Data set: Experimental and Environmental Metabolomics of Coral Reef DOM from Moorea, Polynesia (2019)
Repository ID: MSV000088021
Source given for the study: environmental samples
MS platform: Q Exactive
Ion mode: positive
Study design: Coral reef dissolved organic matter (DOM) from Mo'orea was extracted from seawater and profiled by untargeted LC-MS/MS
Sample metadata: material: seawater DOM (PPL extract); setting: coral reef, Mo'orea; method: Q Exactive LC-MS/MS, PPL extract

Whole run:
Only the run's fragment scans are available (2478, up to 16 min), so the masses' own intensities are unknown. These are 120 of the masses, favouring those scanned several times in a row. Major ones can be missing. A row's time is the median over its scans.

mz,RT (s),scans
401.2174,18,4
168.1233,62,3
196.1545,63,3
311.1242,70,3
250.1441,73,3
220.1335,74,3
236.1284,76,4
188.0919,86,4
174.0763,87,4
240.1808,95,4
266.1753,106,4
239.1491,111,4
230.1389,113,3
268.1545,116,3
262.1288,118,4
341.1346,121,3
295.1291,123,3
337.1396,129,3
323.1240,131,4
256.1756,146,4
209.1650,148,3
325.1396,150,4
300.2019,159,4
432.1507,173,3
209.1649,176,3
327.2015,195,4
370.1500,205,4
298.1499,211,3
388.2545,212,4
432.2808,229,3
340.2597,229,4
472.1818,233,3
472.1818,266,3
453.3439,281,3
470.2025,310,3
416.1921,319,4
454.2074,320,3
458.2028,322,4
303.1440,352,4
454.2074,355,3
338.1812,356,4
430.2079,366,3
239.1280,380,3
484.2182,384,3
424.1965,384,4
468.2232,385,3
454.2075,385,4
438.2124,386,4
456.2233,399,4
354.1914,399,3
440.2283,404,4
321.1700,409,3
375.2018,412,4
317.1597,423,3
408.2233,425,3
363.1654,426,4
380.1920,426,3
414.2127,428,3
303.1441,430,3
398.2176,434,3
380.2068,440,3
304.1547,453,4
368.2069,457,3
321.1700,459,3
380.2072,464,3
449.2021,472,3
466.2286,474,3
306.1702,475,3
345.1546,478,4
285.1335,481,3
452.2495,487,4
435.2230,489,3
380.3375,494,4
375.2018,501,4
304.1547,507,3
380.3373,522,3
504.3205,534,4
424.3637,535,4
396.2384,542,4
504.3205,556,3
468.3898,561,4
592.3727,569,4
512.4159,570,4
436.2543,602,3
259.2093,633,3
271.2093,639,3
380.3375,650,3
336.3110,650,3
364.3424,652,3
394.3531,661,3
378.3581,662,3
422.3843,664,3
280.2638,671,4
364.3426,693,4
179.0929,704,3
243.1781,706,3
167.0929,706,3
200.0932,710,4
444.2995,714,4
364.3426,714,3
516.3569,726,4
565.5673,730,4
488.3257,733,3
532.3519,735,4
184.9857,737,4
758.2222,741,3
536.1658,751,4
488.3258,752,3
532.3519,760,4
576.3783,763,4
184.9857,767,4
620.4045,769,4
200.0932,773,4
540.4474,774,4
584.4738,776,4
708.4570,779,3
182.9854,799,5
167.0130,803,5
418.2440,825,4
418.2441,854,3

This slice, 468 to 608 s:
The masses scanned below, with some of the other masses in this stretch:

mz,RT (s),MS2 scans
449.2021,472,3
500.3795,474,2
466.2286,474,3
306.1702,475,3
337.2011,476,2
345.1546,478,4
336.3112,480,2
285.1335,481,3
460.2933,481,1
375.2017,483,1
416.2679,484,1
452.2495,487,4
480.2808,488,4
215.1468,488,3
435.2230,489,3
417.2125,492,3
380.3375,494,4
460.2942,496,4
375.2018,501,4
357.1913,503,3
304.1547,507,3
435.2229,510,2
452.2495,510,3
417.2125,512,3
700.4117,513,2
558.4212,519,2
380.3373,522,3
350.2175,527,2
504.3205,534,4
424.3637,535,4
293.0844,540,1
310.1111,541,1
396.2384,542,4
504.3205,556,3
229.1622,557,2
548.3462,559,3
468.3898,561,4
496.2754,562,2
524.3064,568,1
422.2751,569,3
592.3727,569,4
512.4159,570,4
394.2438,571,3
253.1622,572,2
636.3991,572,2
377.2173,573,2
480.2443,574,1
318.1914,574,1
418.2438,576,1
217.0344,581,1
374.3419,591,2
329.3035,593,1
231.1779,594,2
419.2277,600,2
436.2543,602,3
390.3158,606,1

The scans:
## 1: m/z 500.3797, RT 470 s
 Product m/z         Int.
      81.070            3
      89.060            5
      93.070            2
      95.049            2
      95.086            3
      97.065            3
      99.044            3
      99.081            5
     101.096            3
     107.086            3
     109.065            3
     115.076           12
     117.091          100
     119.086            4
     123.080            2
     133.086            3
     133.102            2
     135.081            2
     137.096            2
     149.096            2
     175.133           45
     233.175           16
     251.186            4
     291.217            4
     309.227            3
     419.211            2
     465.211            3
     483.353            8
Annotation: [M+NH4]+ of C24H50O9, probably PPG (8), CC(O)COC(C)COC(C)COC(C)COC(C)COC(C)COC(C)COC(C)CO. Likely class: Organooxygen compounds.
Peak assignments: m/z 483.353 C24H51O9+ (NH3 lost); m/z 251.186 C12H27O5+; m/z 233.175 C12H25O4+; m/z 175.133 C9H19O3+; m/z 117.091 C6H13O2+; m/z 115.076 C6H11O2+; m/z 99.081 C6H11O+; m/z 89.060 C4H9O2+ (piece *COC(C)CO)
Structure candidates for C24H50O9 [M+NH4]+, most likely first: 74% PPG (8), CC(O)COC(C)COC(C)COC(C)COC(C)COC(C)COC(C)COC(C)CO; 5% OCCCOCCCOCCCOCCCOCCCOCCCOCCCOCCCO; 4% CC(O)COC(C)COC(C)COC(C)COCC(C)OCC(C)OCC(C)OCC(C)O; 17% not listed

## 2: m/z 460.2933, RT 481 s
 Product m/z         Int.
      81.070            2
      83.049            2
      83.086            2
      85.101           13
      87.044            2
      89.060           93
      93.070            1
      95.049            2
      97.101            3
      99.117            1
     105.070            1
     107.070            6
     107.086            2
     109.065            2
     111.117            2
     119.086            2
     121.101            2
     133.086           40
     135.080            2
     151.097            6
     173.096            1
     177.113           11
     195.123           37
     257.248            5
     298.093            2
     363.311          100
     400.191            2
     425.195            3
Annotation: Likely CCCCCCCCCCCCOCCOCCOCCOCCOS(=O)(=O)O or a close isomer (C20H42O8S, [M+NH4]+).
Peak assignments: m/z 363.311 C20H43O5+ (H3NO3S lost); m/z 257.248 C16H33O2+; m/z 195.123 C8H19O5+; m/z 177.113 C8H17O4+; m/z 151.097 C6H15O4+; m/z 133.086 C6H13O3+; m/z 107.070 C4H11O3+; m/z 89.060 C4H9O2+; m/z 85.101 C6H13+

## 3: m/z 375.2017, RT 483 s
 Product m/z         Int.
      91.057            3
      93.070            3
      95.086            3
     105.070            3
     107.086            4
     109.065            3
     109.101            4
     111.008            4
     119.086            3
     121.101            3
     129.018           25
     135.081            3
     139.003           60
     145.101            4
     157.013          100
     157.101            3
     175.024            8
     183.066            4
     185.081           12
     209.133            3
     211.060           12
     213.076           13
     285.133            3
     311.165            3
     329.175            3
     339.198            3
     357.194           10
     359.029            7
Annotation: Ion C18H31O8+, likely [M+H]+ of C18H30O8; structure open.
Peak assignments: m/z 213.076 C10H13O5+ (C8H18O3 lost); m/z 185.081 C9H13O4+ (C9H18O4 lost); m/z 183.066 C9H11O4+ (C9H20O4 lost); m/z 175.024 C6H7O6+; m/z 157.013 C6H5O5+; m/z 129.018 C5H5O4+; m/z 111.008 C5H3O3+

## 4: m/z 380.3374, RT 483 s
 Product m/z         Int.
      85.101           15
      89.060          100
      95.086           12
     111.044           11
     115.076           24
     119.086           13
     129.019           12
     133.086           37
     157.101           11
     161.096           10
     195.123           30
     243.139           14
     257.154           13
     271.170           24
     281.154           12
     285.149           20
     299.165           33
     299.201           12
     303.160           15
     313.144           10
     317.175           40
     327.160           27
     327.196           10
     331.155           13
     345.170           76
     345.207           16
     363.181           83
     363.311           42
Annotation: Likely 3,6,9,12-Tetraoxatetracosan-1-ol, CCCCCCCCCCCCOCCOCCOCCOCCO or a close isomer (C20H42O5, [M+NH4]+). Much of the strong signal is not assigned to this ion.

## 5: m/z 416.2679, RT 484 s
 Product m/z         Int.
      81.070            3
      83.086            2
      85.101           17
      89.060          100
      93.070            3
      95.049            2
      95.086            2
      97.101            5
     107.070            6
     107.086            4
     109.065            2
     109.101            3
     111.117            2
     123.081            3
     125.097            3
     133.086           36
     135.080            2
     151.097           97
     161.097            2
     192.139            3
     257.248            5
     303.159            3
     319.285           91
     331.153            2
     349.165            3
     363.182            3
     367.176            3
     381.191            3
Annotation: [M+NH4]+ of C18H38O7S; a weak lead is 2-[2-(2-dodecoxyethoxy)ethoxy]ethyl hydrogen sulfate, CCCCCCCCCCCCOCCOCCOCCOS(=O)(=O)O or something close to it. Likely class: Organic sulfuric acids and derivatives.
Peak assignments: m/z 319.285 C18H39O4+ (H3NO3S lost); m/z 257.248 C16H33O2+; m/z 151.097 C6H15O4+; m/z 133.086 C6H13O3+; m/z 107.070 C4H11O3+; m/z 97.101 C7H13+; m/z 89.060 C4H9O2+; m/z 85.101 C6H13+
Structure candidates for C18H38O7S [M+NH4]+, most likely first: 47% 2-[2-(2-dodecoxyethoxy)ethoxy]ethyl hydrogen sulfate, CCCCCCCCCCCCOCCOCCOCCOS(=O)(=O)O; 53% not listed

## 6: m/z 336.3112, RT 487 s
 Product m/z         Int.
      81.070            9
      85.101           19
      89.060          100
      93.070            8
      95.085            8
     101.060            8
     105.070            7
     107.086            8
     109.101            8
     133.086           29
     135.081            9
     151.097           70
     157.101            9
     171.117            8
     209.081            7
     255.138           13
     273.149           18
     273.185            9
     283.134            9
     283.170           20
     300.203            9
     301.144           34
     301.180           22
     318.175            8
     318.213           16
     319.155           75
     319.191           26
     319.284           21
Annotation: Likely Triethylene Glycol Monododecyl Ether, CCCCCCCCCCCCOCCOCCOCCO or a close isomer (C18H38O4, [M+NH4]+).
Peak assignments: m/z 319.284 C18H39O4+ (NH3 lost); m/z 151.097 C6H15O4+ (C12H27N lost); m/z 109.101 C8H13+; m/z 107.086 C8H11+; m/z 105.070 C8H9+; m/z 101.060 C5H9O2+; m/z 95.085 C7H11+; m/z 93.070 C7H9+; m/z 85.101 C6H13+; m/z 81.070 C6H9+
Structure candidates for C18H38O4 [M+NH4]+, most likely first: 37% Triethylene Glycol Monododecyl Ether, CCCCCCCCCCCCOCCOCCOCCO; 63% not listed

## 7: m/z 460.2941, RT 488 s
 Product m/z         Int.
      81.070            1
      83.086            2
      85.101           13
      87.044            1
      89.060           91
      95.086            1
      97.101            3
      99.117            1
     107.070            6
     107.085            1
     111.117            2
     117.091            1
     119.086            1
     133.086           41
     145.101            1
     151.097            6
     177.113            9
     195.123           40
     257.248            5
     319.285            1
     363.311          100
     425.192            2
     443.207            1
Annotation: Likely CCCCCCCCCCCCOCCOCCOCCOCCOS(=O)(=O)O or a close isomer (C20H42O8S, [M+NH4]+).
Peak assignments: m/z 363.311 C20H43O5+ (H3NO3S lost); m/z 257.248 C16H33O2+; m/z 195.123 C8H19O5+; m/z 177.113 C8H17O4+; m/z 151.097 C6H15O4+; m/z 133.086 C6H13O3+; m/z 107.070 C4H11O3+; m/z 89.060 C4H9O2+; m/z 85.101 C6H13+

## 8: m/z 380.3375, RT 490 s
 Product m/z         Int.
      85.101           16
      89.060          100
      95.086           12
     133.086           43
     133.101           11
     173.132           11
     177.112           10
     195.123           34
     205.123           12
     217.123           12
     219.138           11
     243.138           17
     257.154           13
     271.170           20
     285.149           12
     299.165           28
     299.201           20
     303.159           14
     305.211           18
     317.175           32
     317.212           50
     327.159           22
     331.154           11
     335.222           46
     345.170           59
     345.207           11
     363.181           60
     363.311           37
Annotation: Likely 3,6,9,12-Tetraoxatetracosan-1-ol, CCCCCCCCCCCCOCCOCCOCCOCCO or a close isomer (C20H42O5, [M+NH4]+). Much of the strong signal is not assigned to this ion.

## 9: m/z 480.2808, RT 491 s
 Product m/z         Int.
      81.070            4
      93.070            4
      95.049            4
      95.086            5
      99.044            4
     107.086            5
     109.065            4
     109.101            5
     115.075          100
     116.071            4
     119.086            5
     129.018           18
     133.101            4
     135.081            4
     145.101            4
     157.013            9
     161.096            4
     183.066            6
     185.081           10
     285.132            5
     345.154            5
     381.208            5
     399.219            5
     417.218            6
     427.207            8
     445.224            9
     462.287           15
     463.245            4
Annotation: Ion C22H42NO10+, likely [M+NH4]+ of C22H38O10; structure open. This scan alone may not settle the call.
Peak assignments: m/z 185.081 C9H13O4+; m/z 183.066 C9H11O4+; m/z 161.096 C11H13O+; m/z 157.013 C6H5O5+; m/z 133.101 C10H13+; m/z 129.018 C5H5O4+; m/z 119.086 C9H11+; m/z 115.075 C6H11O2+; m/z 109.101 C8H13+; m/z 109.065 C7H9O+; m/z 107.086 C8H11+; m/z 95.086 C7H11+; m/z 95.049 C6H7O+; m/z 93.070 C7H9+; m/z 81.070 C6H9+

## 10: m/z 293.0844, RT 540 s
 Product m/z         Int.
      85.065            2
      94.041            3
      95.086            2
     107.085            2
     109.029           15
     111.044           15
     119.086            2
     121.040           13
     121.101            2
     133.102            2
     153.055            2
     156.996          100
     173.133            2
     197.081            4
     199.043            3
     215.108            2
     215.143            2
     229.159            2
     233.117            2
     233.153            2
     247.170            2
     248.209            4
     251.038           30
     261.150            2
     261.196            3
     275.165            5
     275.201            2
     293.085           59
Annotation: [M+H]+ of C15H16O4S; best candidate, uncertain: 4-((4-Isopropoxyphenyl)sulfonyl)phenol, CC(C)Oc1ccc(S(=O)(=O)c2ccc(O)cc2)cc1. Likely class: Benzene and substituted derivatives.
Peak assignments: m/z 293.085 C15H17O4S+ precursor; m/z 251.038 C12H11O4S+ (C3H6 lost); m/z 197.081 C10H13O4+ (C5H4S lost); m/z 156.996 C6H5O3S+ (C9H12O lost); m/z 111.044 C6H7O2+ (C9H10O2S lost); m/z 109.029 C6H5O2+ (C9H12O2S lost)
Structure candidates for C15H16O4S [M+H]+, most likely first: 53% 4-((4-Isopropoxyphenyl)sulfonyl)phenol, CC(C)Oc1ccc(S(=O)(=O)c2ccc(O)cc2)cc1; 47% not listed

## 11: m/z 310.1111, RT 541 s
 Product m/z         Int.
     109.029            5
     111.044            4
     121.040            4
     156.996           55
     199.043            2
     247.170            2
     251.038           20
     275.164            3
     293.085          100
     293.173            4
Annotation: Elutes with scan 10, and the two masses fit one molecule, C15H16O4S, as [M+H]+ there and [M+NH4]+ here. [M+NH4]+ of C15H16O4S; best candidate, uncertain: 4-((4-Isopropoxyphenyl)sulfonyl)phenol, CC(C)Oc1ccc(S(=O)(=O)c2ccc(O)cc2)cc1.
Peak assignments: m/z 293.085 C15H17O4S+ (NH3 lost); m/z 251.038 C12H11O4S+ (C3H9N lost); m/z 156.996 C6H5O3S+ (C9H15NO lost); m/z 111.044 C6H7O2+ (C9H13NO2S lost); m/z 109.029 C6H5O2+
Structure candidates for C15H16O4S [M+NH4]+, most likely first: 60% 4-((4-Isopropoxyphenyl)sulfonyl)phenol, CC(C)Oc1ccc(S(=O)(=O)c2ccc(O)cc2)cc1; 40% not listed

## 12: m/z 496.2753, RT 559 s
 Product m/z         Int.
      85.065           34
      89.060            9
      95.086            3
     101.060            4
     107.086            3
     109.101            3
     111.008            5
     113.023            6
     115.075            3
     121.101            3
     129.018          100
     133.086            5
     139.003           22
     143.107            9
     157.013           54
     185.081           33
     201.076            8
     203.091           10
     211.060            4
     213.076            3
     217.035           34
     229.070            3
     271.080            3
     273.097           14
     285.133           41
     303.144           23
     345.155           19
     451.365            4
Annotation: Ion C22H42NO11+, likely [M+NH4]+ of C22H38O11; structure open. This scan alone may not settle the call.
Peak assignments: m/z 303.144 C14H23O7+ (C8H19NO4 lost); m/z 217.035 C8H9O7+; m/z 203.091 C9H15O5+; m/z 201.076 C9H13O5+; m/z 185.081 C9H13O4+; m/z 157.013 C6H5O5+; m/z 143.107 C8H15O2+; m/z 133.086 C6H13O3+; m/z 129.018 C5H5O4+; m/z 113.023 C5H5O3+; m/z 111.008 C5H3O3+; m/z 101.060 C5H9O2+; m/z 89.060 C4H9O2+; m/z 85.065 C5H9O+

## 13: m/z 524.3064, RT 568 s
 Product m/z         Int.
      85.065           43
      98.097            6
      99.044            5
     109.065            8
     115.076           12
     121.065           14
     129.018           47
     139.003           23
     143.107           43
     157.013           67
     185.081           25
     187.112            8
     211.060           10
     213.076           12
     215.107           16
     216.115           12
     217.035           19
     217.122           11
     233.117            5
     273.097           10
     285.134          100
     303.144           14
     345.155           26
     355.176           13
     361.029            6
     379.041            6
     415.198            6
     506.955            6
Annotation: Ion C24H46NO11+, likely [M+NH4]+ of C24H42O11; structure open.
Peak assignments: m/z 303.144 C14H23O7+; m/z 285.134 C14H21O6+; m/z 273.097 C12H17O7+; m/z 233.117 C14H17O3+; m/z 217.122 C14H17O2+; m/z 217.035 C8H9O7+; m/z 216.115 C14H16O2+•; m/z 215.107 C14H15O2+; m/z 213.076 C10H13O5+; m/z 211.060 C10H11O5+; m/z 187.112 C13H15O+; m/z 185.081 C9H13O4+; m/z 157.013 C6H5O5+; m/z 143.107 C8H15O2+; m/z 129.018 C5H5O4+; m/z 121.065 C8H9O+; m/z 115.076 C6H11O2+; m/z 109.065 C7H9O+; m/z 99.044 C5H7O2+; m/z 85.065 C5H9O+

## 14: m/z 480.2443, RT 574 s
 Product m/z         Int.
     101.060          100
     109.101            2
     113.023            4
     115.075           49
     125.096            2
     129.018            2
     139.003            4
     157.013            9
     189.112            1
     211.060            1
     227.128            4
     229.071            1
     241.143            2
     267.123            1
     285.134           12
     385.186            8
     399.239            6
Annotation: Ion C21H38NO11+, likely [M+NH4]+ of C21H34O11; structure open. Likely class: Carboxylic acids and derivatives.
Peak assignments: m/z 385.186 C19H29O8+; m/z 285.134 C14H21O6+ (C7H17NO5 lost); m/z 227.128 C12H19O4+; m/z 157.013 C6H5O5+; m/z 115.075 C6H11O2+; m/z 101.060 C5H9O2+

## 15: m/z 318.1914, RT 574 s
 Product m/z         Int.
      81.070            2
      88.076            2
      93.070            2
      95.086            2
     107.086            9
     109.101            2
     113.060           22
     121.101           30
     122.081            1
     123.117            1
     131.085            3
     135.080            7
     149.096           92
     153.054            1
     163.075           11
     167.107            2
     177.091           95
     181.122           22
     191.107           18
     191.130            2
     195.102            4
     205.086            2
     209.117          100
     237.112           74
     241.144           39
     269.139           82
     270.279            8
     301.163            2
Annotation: Ion C15H28NO6+, likely [M+NH4]+ of C15H24O6; structure open.
Peak assignments: m/z 269.139 C14H21O5+; m/z 241.144 C13H21O4+ (C2H7NO2 lost); m/z 237.112 C13H17O4+; m/z 209.117 C12H17O3+; m/z 191.107 C12H15O2+; m/z 181.122 C11H17O2+ (C4H11NO4 lost); m/z 163.075 C10H11O2+; m/z 149.096 C10H13O+; m/z 135.080 C9H11O+; m/z 121.101 C9H13+ (C6H15NO6 lost); m/z 113.060 C6H9O2+; m/z 107.086 C8H11+

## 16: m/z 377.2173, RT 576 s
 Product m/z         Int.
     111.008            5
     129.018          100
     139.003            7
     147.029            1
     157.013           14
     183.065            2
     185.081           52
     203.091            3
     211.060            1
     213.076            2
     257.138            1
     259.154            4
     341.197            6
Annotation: Ion C18H33O8+, likely [M+H]+ of C18H32O8; structure open. Likely class: Carboxylic acids and derivatives.
Peak assignments: m/z 341.197 C18H29O6+ (2 H2O lost); m/z 185.081 C9H13O4+ (C9H20O4 lost); m/z 157.013 C6H5O5+; m/z 129.018 C5H5O4+; m/z 111.008 C5H3O3+

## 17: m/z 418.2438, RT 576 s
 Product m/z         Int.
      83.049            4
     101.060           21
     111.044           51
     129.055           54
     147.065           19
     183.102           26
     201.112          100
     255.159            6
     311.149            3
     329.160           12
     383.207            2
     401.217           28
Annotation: Tentative: (AA-BD)2 cylic (C20H32O8, [M+NH4]+), O1CCCCOC(=O)CCCCC(=O)OCCCCOC(=O)CCCCC1=O, or a close isomer.
Peak assignments: m/z 401.217 C20H33O8+ (NH3 lost); m/z 255.159 C14H23O4+ (C6H13NO4 lost); m/z 201.112 C10H17O4+; m/z 183.102 C10H15O3+; m/z 147.065 C6H11O4+; m/z 129.055 C6H9O3+; m/z 111.044 C6H7O2+; m/z 101.060 C5H9O2+; m/z 83.049 C5H7O+

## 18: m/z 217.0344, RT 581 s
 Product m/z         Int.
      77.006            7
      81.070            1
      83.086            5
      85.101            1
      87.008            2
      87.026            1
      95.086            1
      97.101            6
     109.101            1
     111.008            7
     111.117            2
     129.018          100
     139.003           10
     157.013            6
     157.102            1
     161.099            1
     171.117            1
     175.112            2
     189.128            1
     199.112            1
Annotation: Ion C8H9O7+, likely [M+H]+ of C8H8O7; structure open. Likely class: Carboxylic acids and derivatives.
Peak assignments: m/z 157.013 C6H5O5+ (C2H4O2 lost); m/z 129.018 C5H5O4+ (C3H4O3 lost); m/z 111.008 C5H3O3+ (C3H6O4 lost)
Structure candidates for C8H10O8 [M+H-H2O]+, most likely first: 10% Acetyl citrate, CC(=O)OC(=O)CC(O)(CC(=O)O)C(=O)O; 4% Citric acid acetate, CC(=O)OC(CC(=O)O)(CC(=O)O)C(=O)O; 3% 3-acetyloxycarbonyl-3-hydroxypentanedioic acid, CC(=O)OC(=O)C(O)(CC(=O)O)CC(=O)O; 83% not listed

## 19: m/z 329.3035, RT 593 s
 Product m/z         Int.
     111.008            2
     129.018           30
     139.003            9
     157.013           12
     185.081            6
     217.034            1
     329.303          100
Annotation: Fragments with one fitting formula: 129.018 C5H5O4+, 111.008 C5H3O3+.

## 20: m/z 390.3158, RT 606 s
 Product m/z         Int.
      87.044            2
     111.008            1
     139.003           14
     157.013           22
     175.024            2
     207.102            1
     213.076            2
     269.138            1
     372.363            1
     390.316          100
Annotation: Fragments with one fitting formula: 157.013 C6H5O5+, 87.044 C4H7O2+.

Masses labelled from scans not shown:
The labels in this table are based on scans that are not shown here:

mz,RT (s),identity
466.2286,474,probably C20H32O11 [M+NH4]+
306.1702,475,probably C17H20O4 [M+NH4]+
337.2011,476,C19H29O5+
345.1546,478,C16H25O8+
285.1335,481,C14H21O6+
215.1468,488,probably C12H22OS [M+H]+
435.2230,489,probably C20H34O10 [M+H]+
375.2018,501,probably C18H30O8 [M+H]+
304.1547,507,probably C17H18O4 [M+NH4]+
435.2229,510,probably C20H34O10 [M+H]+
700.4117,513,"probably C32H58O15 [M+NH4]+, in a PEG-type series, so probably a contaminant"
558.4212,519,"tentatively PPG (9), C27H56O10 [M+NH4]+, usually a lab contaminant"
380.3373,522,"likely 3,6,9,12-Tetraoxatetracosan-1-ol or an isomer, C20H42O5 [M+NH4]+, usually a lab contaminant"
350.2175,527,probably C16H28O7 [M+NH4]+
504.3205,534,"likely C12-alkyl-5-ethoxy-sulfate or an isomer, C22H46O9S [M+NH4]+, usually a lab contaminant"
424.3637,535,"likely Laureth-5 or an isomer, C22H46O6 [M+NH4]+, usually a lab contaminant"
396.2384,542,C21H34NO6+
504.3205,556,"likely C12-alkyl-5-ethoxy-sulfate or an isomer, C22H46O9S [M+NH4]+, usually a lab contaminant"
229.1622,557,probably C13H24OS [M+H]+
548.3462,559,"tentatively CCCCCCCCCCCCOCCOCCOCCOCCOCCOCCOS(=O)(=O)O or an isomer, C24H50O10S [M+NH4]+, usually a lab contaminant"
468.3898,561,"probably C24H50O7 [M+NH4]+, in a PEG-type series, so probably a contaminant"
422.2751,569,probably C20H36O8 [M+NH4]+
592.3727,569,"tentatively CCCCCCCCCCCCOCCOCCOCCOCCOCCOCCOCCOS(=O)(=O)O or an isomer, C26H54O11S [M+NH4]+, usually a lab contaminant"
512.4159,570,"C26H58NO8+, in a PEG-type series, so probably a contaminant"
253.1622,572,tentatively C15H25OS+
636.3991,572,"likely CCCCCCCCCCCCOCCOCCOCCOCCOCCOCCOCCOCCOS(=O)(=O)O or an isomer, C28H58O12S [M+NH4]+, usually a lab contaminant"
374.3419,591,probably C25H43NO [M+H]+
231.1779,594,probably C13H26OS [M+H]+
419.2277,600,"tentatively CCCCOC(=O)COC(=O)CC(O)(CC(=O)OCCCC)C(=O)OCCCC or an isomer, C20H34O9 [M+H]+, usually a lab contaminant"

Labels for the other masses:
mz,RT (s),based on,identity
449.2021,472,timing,probably [M+H]+ of the molecule that gives 466.2286 (C20H32O11)
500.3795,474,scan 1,"likely PPG (8), C24H50O9 [M+NH4]+, usually a lab contaminant"
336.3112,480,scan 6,"likely Triethylene Glycol Monododecyl Ether or an isomer, C18H38O4 [M+NH4]+, usually a lab contaminant"
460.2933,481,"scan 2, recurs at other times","likely CCCCCCCCCCCCOCCOCCOCCOCCOS(=O)(=O)O or an isomer, C20H42O8S [M+NH4]+, usually a lab contaminant (perhaps background, or a peak's tail)"
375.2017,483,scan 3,probably C18H30O8 [M+H]+
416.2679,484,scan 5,"tentatively 2-[2-(2-dodecoxyethoxy)ethoxy]ethyl hydrogen sulfate or an isomer, C18H38O7S [M+NH4]+, usually a lab contaminant"
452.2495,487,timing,probably [M+NH4]+ of the molecule that gives 435.2230 (C20H34O10)
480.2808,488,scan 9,probably C22H38O10 [M+NH4]+
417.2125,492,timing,probably [M+H-H2O]+ of the molecule that gives 435.2230 (C20H34O10)
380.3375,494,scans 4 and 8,"likely 3,6,9,12-Tetraoxatetracosan-1-ol or an isomer, C20H42O5 [M+NH4]+ (the spectrum may be mixed), usually a lab contaminant"
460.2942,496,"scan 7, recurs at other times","likely CCCCCCCCCCCCOCCOCCOCCOCCOS(=O)(=O)O or an isomer, C20H42O8S [M+NH4]+, usually a lab contaminant (perhaps background, or a peak's tail)"
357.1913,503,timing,probably [M+H-H2O]+ of the molecule that gives 375.2018 (C18H30O8)
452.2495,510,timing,probably [M+NH4]+ of the molecule that gives 435.2229 (C20H34O10)
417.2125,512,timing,probably [M+H-H2O]+ of the molecule that gives 435.2229 (C20H34O10)
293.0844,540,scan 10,"tentatively 4-((4-Isopropoxyphenyl)sulfonyl)phenol, C15H16O4S [M+H]+, usually a lab contaminant"
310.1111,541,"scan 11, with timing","probably [M+NH4]+ of the molecule that gives 293.0844 (tentatively 4-((4-Isopropoxyphenyl)sulfonyl)phenol), usually a lab contaminant"
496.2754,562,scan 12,probably C22H38O11 [M+NH4]+
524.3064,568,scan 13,probably C24H42O11 [M+NH4]+
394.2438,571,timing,probably [M+NH4]+ of the molecule that gives 377.2173 (C18H32O8)
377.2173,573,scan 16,probably C18H32O8 [M+H]+
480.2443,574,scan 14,probably C21H34O11 [M+NH4]+
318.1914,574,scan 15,probably C15H24O6 [M+NH4]+
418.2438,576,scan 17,"tentatively (AA-BD)2 cylic or an isomer, C20H32O8 [M+NH4]+, usually a lab contaminant"
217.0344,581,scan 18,probably C8H8O7 [M+H]+
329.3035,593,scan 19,unassigned
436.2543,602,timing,"probably [M+NH4]+ of the molecule that gives 419.2277 (C20H34O9), usually a lab contaminant"
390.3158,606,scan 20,unassigned

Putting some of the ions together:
- At 474 s, 2 masses probably come from one molecule, C20H32O11: 466.2286 [M+NH4]+ and 449.2021 [M+H]+.
- At 489 s, 3 masses probably come from one molecule, C20H34O10: 435.2230 [M+H]+, 452.2495 [M+NH4]+ and 417.2125 [M+H-H2O]+.
- At 501 s, 2 masses probably come from one molecule, C18H30O8: 375.2018 [M+H]+ and 357.1913 [M+H-H2O]+.
- At 510 s, 3 masses probably come from one molecule, C20H34O10: 435.2229 [M+H]+, 452.2495 [M+NH4]+ and 417.2125 [M+H-H2O]+.
- At 540 s, 2 masses probably come from one molecule, tentatively 4-((4-Isopropoxyphenyl)sulfonyl)phenol (C15H16O4S), usually a lab contaminant: 293.0844 [M+H]+ and 310.1111 [M+NH4]+.
- At 573 s, 2 masses probably come from one molecule, C18H32O8: 377.2173 [M+H]+ and 394.2438 [M+NH4]+.
- At 600 s, 2 masses probably come from one molecule, tentatively CCCCOC(=O)COC(=O)CC(O)(CC(=O)OCCCC)C(=O)OCCCC or an isomer (C20H34O9), usually a lab contaminant: 419.2277 [M+H]+ and 436.2543 [M+NH4]+.